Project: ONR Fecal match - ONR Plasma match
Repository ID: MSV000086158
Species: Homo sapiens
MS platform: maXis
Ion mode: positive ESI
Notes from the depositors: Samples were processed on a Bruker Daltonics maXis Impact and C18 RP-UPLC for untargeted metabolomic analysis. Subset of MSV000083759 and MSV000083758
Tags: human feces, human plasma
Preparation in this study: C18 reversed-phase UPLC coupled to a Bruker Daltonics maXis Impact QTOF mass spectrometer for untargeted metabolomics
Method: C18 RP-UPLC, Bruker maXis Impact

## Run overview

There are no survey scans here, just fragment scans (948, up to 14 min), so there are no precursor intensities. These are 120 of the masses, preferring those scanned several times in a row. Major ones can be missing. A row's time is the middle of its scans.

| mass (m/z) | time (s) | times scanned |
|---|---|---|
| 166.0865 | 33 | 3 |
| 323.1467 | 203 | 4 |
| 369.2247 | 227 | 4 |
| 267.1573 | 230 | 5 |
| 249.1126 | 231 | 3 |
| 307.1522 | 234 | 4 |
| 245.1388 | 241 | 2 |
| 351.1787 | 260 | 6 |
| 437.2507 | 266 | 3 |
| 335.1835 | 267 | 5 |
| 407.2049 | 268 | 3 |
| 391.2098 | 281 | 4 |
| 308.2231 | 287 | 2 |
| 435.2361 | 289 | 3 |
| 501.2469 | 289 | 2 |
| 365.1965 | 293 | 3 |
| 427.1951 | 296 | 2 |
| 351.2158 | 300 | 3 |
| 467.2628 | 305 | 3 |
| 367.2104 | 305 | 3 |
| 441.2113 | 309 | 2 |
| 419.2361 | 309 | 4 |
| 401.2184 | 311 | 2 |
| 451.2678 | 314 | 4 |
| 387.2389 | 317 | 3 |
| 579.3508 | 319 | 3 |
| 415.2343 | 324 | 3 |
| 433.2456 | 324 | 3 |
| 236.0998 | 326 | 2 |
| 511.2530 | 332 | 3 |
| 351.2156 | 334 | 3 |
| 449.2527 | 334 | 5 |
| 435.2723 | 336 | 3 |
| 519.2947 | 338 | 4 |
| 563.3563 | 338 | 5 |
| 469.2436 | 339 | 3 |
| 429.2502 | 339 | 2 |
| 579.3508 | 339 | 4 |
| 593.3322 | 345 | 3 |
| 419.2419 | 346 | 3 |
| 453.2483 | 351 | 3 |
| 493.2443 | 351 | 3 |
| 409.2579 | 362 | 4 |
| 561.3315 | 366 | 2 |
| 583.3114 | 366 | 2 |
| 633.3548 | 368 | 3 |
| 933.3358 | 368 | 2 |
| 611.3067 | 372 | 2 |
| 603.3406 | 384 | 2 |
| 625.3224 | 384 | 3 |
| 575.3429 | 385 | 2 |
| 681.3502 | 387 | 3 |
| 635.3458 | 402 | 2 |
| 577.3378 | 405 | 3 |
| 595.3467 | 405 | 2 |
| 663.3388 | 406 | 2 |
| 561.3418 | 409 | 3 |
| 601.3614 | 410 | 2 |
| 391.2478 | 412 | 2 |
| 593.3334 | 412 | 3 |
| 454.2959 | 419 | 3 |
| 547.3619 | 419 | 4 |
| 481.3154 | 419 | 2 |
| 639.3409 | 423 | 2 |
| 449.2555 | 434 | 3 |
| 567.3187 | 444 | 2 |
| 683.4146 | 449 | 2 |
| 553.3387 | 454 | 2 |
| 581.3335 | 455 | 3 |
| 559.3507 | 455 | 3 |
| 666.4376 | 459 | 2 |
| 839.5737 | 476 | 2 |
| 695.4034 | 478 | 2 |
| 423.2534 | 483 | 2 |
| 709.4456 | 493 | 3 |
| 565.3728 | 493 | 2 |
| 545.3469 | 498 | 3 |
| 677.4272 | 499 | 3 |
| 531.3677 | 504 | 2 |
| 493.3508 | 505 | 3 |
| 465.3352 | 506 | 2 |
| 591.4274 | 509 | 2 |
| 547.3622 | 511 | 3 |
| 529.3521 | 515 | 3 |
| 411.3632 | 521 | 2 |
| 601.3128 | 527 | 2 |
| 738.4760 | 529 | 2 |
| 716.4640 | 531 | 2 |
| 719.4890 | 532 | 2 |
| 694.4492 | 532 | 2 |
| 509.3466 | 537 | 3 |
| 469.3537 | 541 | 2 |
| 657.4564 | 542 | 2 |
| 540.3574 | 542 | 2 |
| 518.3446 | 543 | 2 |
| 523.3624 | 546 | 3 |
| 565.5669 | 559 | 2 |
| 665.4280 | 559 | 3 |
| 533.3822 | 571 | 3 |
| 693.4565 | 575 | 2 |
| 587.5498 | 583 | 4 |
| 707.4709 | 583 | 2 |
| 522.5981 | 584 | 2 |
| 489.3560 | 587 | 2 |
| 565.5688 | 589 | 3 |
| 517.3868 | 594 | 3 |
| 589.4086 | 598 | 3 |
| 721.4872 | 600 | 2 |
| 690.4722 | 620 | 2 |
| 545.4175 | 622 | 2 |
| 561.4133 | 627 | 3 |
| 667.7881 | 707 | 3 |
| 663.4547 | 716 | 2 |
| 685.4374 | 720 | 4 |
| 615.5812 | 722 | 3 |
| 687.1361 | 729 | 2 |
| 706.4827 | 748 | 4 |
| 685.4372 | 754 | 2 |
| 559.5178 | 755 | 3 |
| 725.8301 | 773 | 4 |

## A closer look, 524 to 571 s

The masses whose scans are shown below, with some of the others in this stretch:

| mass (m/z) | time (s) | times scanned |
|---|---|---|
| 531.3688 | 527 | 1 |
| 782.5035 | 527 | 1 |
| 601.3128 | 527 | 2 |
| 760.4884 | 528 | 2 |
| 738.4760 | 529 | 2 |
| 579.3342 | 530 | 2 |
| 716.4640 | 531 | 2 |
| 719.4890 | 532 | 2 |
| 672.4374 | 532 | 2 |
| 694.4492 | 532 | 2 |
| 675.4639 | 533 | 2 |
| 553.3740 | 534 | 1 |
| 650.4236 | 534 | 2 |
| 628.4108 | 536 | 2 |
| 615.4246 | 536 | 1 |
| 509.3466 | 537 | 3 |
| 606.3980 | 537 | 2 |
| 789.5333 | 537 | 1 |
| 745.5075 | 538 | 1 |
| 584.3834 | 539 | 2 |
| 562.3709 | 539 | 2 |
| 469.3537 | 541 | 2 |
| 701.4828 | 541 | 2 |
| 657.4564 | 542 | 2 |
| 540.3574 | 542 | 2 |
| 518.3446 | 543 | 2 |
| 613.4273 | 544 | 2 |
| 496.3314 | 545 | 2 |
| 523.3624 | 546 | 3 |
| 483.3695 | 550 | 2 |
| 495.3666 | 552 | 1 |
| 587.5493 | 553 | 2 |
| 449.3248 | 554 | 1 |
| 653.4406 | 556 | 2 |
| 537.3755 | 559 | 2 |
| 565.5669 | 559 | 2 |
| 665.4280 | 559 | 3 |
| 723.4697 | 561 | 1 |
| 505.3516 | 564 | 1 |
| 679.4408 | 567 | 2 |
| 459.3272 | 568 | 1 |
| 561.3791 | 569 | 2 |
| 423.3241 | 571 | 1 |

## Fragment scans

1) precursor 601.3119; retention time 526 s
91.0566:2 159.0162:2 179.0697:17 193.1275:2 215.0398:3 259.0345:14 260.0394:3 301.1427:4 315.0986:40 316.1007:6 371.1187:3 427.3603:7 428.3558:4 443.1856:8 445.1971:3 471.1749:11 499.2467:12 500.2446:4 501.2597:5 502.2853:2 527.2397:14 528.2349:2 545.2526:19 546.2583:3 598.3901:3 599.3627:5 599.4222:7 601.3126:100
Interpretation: Ion C28H51NaO10P+, likely [M+Na]+ of C28H51O10P; structure open. Estimated probability 0.81.
Peak formulas, by exact mass:
m/z 601.3126 C28H51NaO10P+ precursor
m/z 545.2526 C24H43NaO10P+
m/z 527.2397 C24H41NaO9P+
m/z 471.1749 C20H33NaO9P+
m/z 443.1856 C19H33NaO8P+
m/z 259.0345 C8H13NaO6P+

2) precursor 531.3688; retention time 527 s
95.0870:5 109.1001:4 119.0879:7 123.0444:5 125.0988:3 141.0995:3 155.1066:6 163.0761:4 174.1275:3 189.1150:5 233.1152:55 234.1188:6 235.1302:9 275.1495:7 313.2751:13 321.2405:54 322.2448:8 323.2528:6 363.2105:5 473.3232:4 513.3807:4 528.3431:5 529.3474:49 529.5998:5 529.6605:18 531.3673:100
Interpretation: Ion C30H52NaO6+, likely [M+Na]+ of C30H52O6; structure open. Estimated probability 0.92.
Peak formulas, by exact mass:
m/z 531.3673 C30H52NaO6+ precursor
m/z 473.3232 C27H46NaO5+
m/z 321.2405 C18H34NaO3+
m/z 313.2751 C19H37O3+
m/z 235.1302 C12H20NaO3+
m/z 233.1152 C12H18NaO3+
m/z 163.0761 C10H11O2+
m/z 155.1066 C9H15O2+
m/z 123.0444 C7H7O2+
m/z 95.0870 C7H11+

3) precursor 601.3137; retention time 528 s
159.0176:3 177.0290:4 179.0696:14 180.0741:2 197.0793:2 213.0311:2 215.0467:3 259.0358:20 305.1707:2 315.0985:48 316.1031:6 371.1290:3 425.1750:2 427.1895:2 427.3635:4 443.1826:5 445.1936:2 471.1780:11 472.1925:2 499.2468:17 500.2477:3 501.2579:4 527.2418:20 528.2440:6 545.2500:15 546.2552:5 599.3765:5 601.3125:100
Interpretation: Ion C28H51NaO10P+, likely [M+Na]+ of C28H51O10P; structure open. Estimated probability 0.84.
Peak formulas, by exact mass:
m/z 601.3125 C28H51NaO10P+ precursor
m/z 545.2500 C24H43NaO10P+
m/z 527.2418 C24H41NaO9P+
m/z 501.2579 C23H43NaO8P+
m/z 471.1780 C20H33NaO9P+
m/z 443.1826 C19H33NaO8P+
m/z 427.1895 C19H33NaO7P+
m/z 425.1750 C19H31NaO7P+
m/z 197.0793 C8H14NaO4+
m/z 177.0290 C4H11NaO4P+
m/z 159.0176 C4H9NaO3P+

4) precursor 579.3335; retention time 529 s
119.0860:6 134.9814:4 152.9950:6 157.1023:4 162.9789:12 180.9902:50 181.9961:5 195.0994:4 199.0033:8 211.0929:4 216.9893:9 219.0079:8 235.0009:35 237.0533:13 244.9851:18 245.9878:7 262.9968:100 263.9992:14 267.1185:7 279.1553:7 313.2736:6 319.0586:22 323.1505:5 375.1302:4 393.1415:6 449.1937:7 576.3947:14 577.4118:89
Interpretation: Elutes with scan 1, and together they fit one molecule, C28H51O10P, as [M+Na]+ there and [M+H]+ here. So this ion is probably C28H52O10P+.
Peak formulas, by exact mass:
m/z 449.1937 C20H34O9P+
m/z 313.2736 C19H37O3+
m/z 267.1185 C21H15+
m/z 244.9851 C8H6O7P+
m/z 237.0533 C8H14O6P+
m/z 235.0009 C7H8O7P+
m/z 216.9893 C7H6O6P+
m/z 180.9902 C4H6O6P+
m/z 162.9789 C4H4O5P+
m/z 152.9950 C3H6O5P+
m/z 119.0860 C9H11+

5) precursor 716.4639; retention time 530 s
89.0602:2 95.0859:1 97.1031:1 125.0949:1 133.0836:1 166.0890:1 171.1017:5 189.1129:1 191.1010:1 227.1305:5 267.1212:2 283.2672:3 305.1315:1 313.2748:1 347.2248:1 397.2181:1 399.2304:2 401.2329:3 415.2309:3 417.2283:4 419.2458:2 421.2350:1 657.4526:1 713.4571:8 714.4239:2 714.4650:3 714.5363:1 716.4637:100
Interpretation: Ion formula probably C34H70NO12S+. This scan alone may not settle the call.

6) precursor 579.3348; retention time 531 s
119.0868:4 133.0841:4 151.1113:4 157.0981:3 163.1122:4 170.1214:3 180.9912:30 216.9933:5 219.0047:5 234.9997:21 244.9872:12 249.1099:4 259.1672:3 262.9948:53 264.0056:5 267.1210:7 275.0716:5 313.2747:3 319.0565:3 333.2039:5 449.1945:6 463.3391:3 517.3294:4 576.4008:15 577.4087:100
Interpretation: Comes out with scan 1, and the two masses fit one molecule, C28H51O10P, as [M+Na]+ there and [M+H]+ here. The ion is then C28H52O10P+.
Peak formulas, by exact mass:
m/z 449.1945 C20H34O9P+
m/z 262.9948 C8H8O8P+
m/z 244.9872 C8H6O7P+
m/z 234.9997 C7H8O7P+
m/z 219.0047 C7H8O6P+
m/z 180.9912 C4H6O6P+
m/z 151.1113 C10H15O+

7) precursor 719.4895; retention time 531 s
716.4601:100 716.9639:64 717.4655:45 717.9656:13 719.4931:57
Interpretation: Ion formula probably C36H72NaO12+. Much of the strong signal is not assigned to this ion.

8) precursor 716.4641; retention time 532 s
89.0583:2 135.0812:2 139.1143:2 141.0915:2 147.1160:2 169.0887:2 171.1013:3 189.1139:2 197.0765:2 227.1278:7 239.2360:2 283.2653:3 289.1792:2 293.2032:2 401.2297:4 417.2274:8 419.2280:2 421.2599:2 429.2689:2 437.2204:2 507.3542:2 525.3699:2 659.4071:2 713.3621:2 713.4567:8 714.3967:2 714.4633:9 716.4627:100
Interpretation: Ion formula probably C34H70NO12S+. This scan alone may not settle the call.

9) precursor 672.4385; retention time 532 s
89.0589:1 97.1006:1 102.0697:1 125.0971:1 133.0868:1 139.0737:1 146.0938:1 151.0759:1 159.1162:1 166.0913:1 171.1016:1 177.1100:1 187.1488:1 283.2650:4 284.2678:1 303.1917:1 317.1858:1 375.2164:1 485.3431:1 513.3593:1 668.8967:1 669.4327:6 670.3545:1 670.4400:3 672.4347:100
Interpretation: By mass alone: 97.1006 C7H13+, 89.0589 C4H9O2+.

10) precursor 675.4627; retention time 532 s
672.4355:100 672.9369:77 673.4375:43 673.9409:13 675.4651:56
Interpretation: Ion formula probably C34H68NaO11+.

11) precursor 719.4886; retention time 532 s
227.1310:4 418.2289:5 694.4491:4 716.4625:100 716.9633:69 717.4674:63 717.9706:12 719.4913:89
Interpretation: Ion formula probably C36H72NaO12+.

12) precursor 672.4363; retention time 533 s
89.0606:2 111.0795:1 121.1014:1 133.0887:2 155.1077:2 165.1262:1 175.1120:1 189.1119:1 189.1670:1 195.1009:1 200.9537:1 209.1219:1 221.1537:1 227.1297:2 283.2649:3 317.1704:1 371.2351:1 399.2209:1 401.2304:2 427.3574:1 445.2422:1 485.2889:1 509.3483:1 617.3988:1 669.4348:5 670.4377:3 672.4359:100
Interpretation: By mass alone: 121.1014 C9H13+, 89.0606 C4H9O2+.

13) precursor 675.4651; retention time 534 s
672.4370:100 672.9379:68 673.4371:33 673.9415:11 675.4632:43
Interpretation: Ion formula probably C34H68NaO11+.

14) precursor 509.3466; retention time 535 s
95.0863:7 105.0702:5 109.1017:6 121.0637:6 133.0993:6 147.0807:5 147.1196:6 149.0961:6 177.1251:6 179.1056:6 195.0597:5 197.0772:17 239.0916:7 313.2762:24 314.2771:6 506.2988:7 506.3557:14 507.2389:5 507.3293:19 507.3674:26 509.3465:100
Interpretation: By mass alone: 109.1017 C8H13+, 105.0702 C8H9+, 95.0863 C7H11+.

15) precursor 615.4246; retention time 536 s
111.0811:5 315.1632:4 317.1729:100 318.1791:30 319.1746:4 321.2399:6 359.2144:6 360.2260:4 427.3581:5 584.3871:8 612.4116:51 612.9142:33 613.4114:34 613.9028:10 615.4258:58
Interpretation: Ion formula probably C35H60NaO7+.

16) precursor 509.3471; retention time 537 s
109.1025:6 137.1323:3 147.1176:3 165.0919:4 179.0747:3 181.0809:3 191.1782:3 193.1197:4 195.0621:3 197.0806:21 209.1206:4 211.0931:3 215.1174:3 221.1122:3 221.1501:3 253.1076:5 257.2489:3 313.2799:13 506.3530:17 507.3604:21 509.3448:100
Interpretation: By mass alone: 147.1176 C11H15+, 109.1025 C8H13+.

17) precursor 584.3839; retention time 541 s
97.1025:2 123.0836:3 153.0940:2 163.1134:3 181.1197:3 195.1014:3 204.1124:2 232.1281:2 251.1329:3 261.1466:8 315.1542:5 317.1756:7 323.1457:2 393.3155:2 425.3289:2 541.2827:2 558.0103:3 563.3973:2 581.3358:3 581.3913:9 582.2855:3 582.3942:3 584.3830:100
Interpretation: By mass alone: 163.1134 C11H15O+, 97.1025 C7H13+.

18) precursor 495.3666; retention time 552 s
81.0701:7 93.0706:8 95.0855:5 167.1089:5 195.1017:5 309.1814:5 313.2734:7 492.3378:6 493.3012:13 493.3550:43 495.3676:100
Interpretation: By mass alone: 95.0855 C7H11+, 93.0706 C7H9+, 81.0701 C6H9+.

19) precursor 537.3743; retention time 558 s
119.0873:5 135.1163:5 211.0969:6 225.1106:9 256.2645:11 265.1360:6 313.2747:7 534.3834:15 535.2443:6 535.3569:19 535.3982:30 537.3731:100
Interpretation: Ion formula probably C29H54NaO7+. This scan alone may not settle the call.

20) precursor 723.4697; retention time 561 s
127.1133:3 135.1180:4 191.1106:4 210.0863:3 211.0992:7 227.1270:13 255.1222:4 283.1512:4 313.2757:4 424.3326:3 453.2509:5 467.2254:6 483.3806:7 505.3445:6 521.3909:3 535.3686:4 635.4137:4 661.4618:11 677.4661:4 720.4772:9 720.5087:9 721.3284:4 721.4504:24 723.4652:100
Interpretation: Neutral losses: CH2O2 to 677.4661. By mass alone: 135.1180 C10H15+, 127.1133 C8H15O+.

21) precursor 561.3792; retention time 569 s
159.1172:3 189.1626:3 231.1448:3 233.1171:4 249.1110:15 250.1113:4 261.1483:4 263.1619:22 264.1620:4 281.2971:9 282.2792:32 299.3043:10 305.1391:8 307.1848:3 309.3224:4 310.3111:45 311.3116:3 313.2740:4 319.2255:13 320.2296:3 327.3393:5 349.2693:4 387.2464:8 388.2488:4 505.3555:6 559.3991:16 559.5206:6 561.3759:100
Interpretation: By mass alone: 159.1172 C12H15+.

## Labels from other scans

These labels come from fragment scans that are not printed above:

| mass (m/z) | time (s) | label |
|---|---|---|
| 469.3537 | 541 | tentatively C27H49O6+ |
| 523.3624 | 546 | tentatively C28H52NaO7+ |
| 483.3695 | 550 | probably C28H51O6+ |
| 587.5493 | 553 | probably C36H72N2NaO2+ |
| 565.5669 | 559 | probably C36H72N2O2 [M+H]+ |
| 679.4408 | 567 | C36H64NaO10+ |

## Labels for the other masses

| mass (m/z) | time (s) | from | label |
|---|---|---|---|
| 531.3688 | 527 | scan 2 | probably C30H52O6 [M+Na]+ |
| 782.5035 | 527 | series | likely a PEG-type polymer or detergent, in a series 44.026 Da apart in neutral mass |
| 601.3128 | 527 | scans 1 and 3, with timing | probably [M+Na]+ of the molecule that gives 579.3342 (C28H51O10P) |
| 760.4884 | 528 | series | likely a PEG-type polymer or detergent, in a series 44.026 Da apart in neutral mass |
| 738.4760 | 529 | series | likely a PEG-type polymer or detergent, in a series 44.026 Da apart in neutral mass |
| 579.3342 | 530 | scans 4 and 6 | probably C28H51O10P [M+H]+ |
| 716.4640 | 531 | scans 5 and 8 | tentatively C34H70NO12S+, in a PEG-type series, so probably a contaminant |
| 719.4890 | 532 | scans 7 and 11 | tentatively C36H72NaO12+ (the spectrum may be mixed) |
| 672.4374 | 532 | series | likely a PEG-type polymer or detergent, in a series 44.026 Da apart in neutral mass |
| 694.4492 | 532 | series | likely a PEG-type polymer or detergent, in a series 44.026 Da apart in neutral mass |
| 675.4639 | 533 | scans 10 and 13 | tentatively C34H68NaO11+ |
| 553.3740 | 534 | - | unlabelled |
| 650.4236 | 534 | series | likely a PEG-type polymer or detergent, in a series 44.026 Da apart in neutral mass |
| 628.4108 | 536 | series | likely a PEG-type polymer or detergent, in a series 44.026 Da apart in neutral mass |
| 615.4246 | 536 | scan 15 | tentatively C35H60NaO7+ |
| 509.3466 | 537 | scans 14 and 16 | unlabelled |
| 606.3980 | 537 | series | likely a PEG-type polymer or detergent, in a series 44.026 Da apart in neutral mass |
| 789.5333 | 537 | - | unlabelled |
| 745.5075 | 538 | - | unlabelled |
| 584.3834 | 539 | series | likely a PEG-type polymer or detergent, in a series 44.026 Da apart in neutral mass |
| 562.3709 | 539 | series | likely a PEG-type polymer or detergent, in a series 44.026 Da apart in neutral mass |
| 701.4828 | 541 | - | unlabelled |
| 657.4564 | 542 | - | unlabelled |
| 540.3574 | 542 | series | likely a PEG-type polymer or detergent, in a series 44.026 Da apart in neutral mass |
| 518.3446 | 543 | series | likely a PEG-type polymer or detergent, in a series 44.026 Da apart in neutral mass |
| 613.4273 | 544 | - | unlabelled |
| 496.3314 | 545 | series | likely a PEG-type polymer or detergent, in a series 44.026 Da apart in neutral mass |
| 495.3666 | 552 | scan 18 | unlabelled |
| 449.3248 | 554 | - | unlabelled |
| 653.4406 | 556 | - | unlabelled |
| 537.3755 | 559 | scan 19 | tentatively C29H54NaO7+ |
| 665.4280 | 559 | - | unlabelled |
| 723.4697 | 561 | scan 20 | unlabelled |
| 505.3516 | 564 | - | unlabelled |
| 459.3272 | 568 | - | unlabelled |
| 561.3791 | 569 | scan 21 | unlabelled |
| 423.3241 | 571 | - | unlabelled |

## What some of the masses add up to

- At 530 s, 2 masses probably come from one molecule, C28H51O10P: 579.3342 [M+H]+ and 601.3128 [M+Na]+.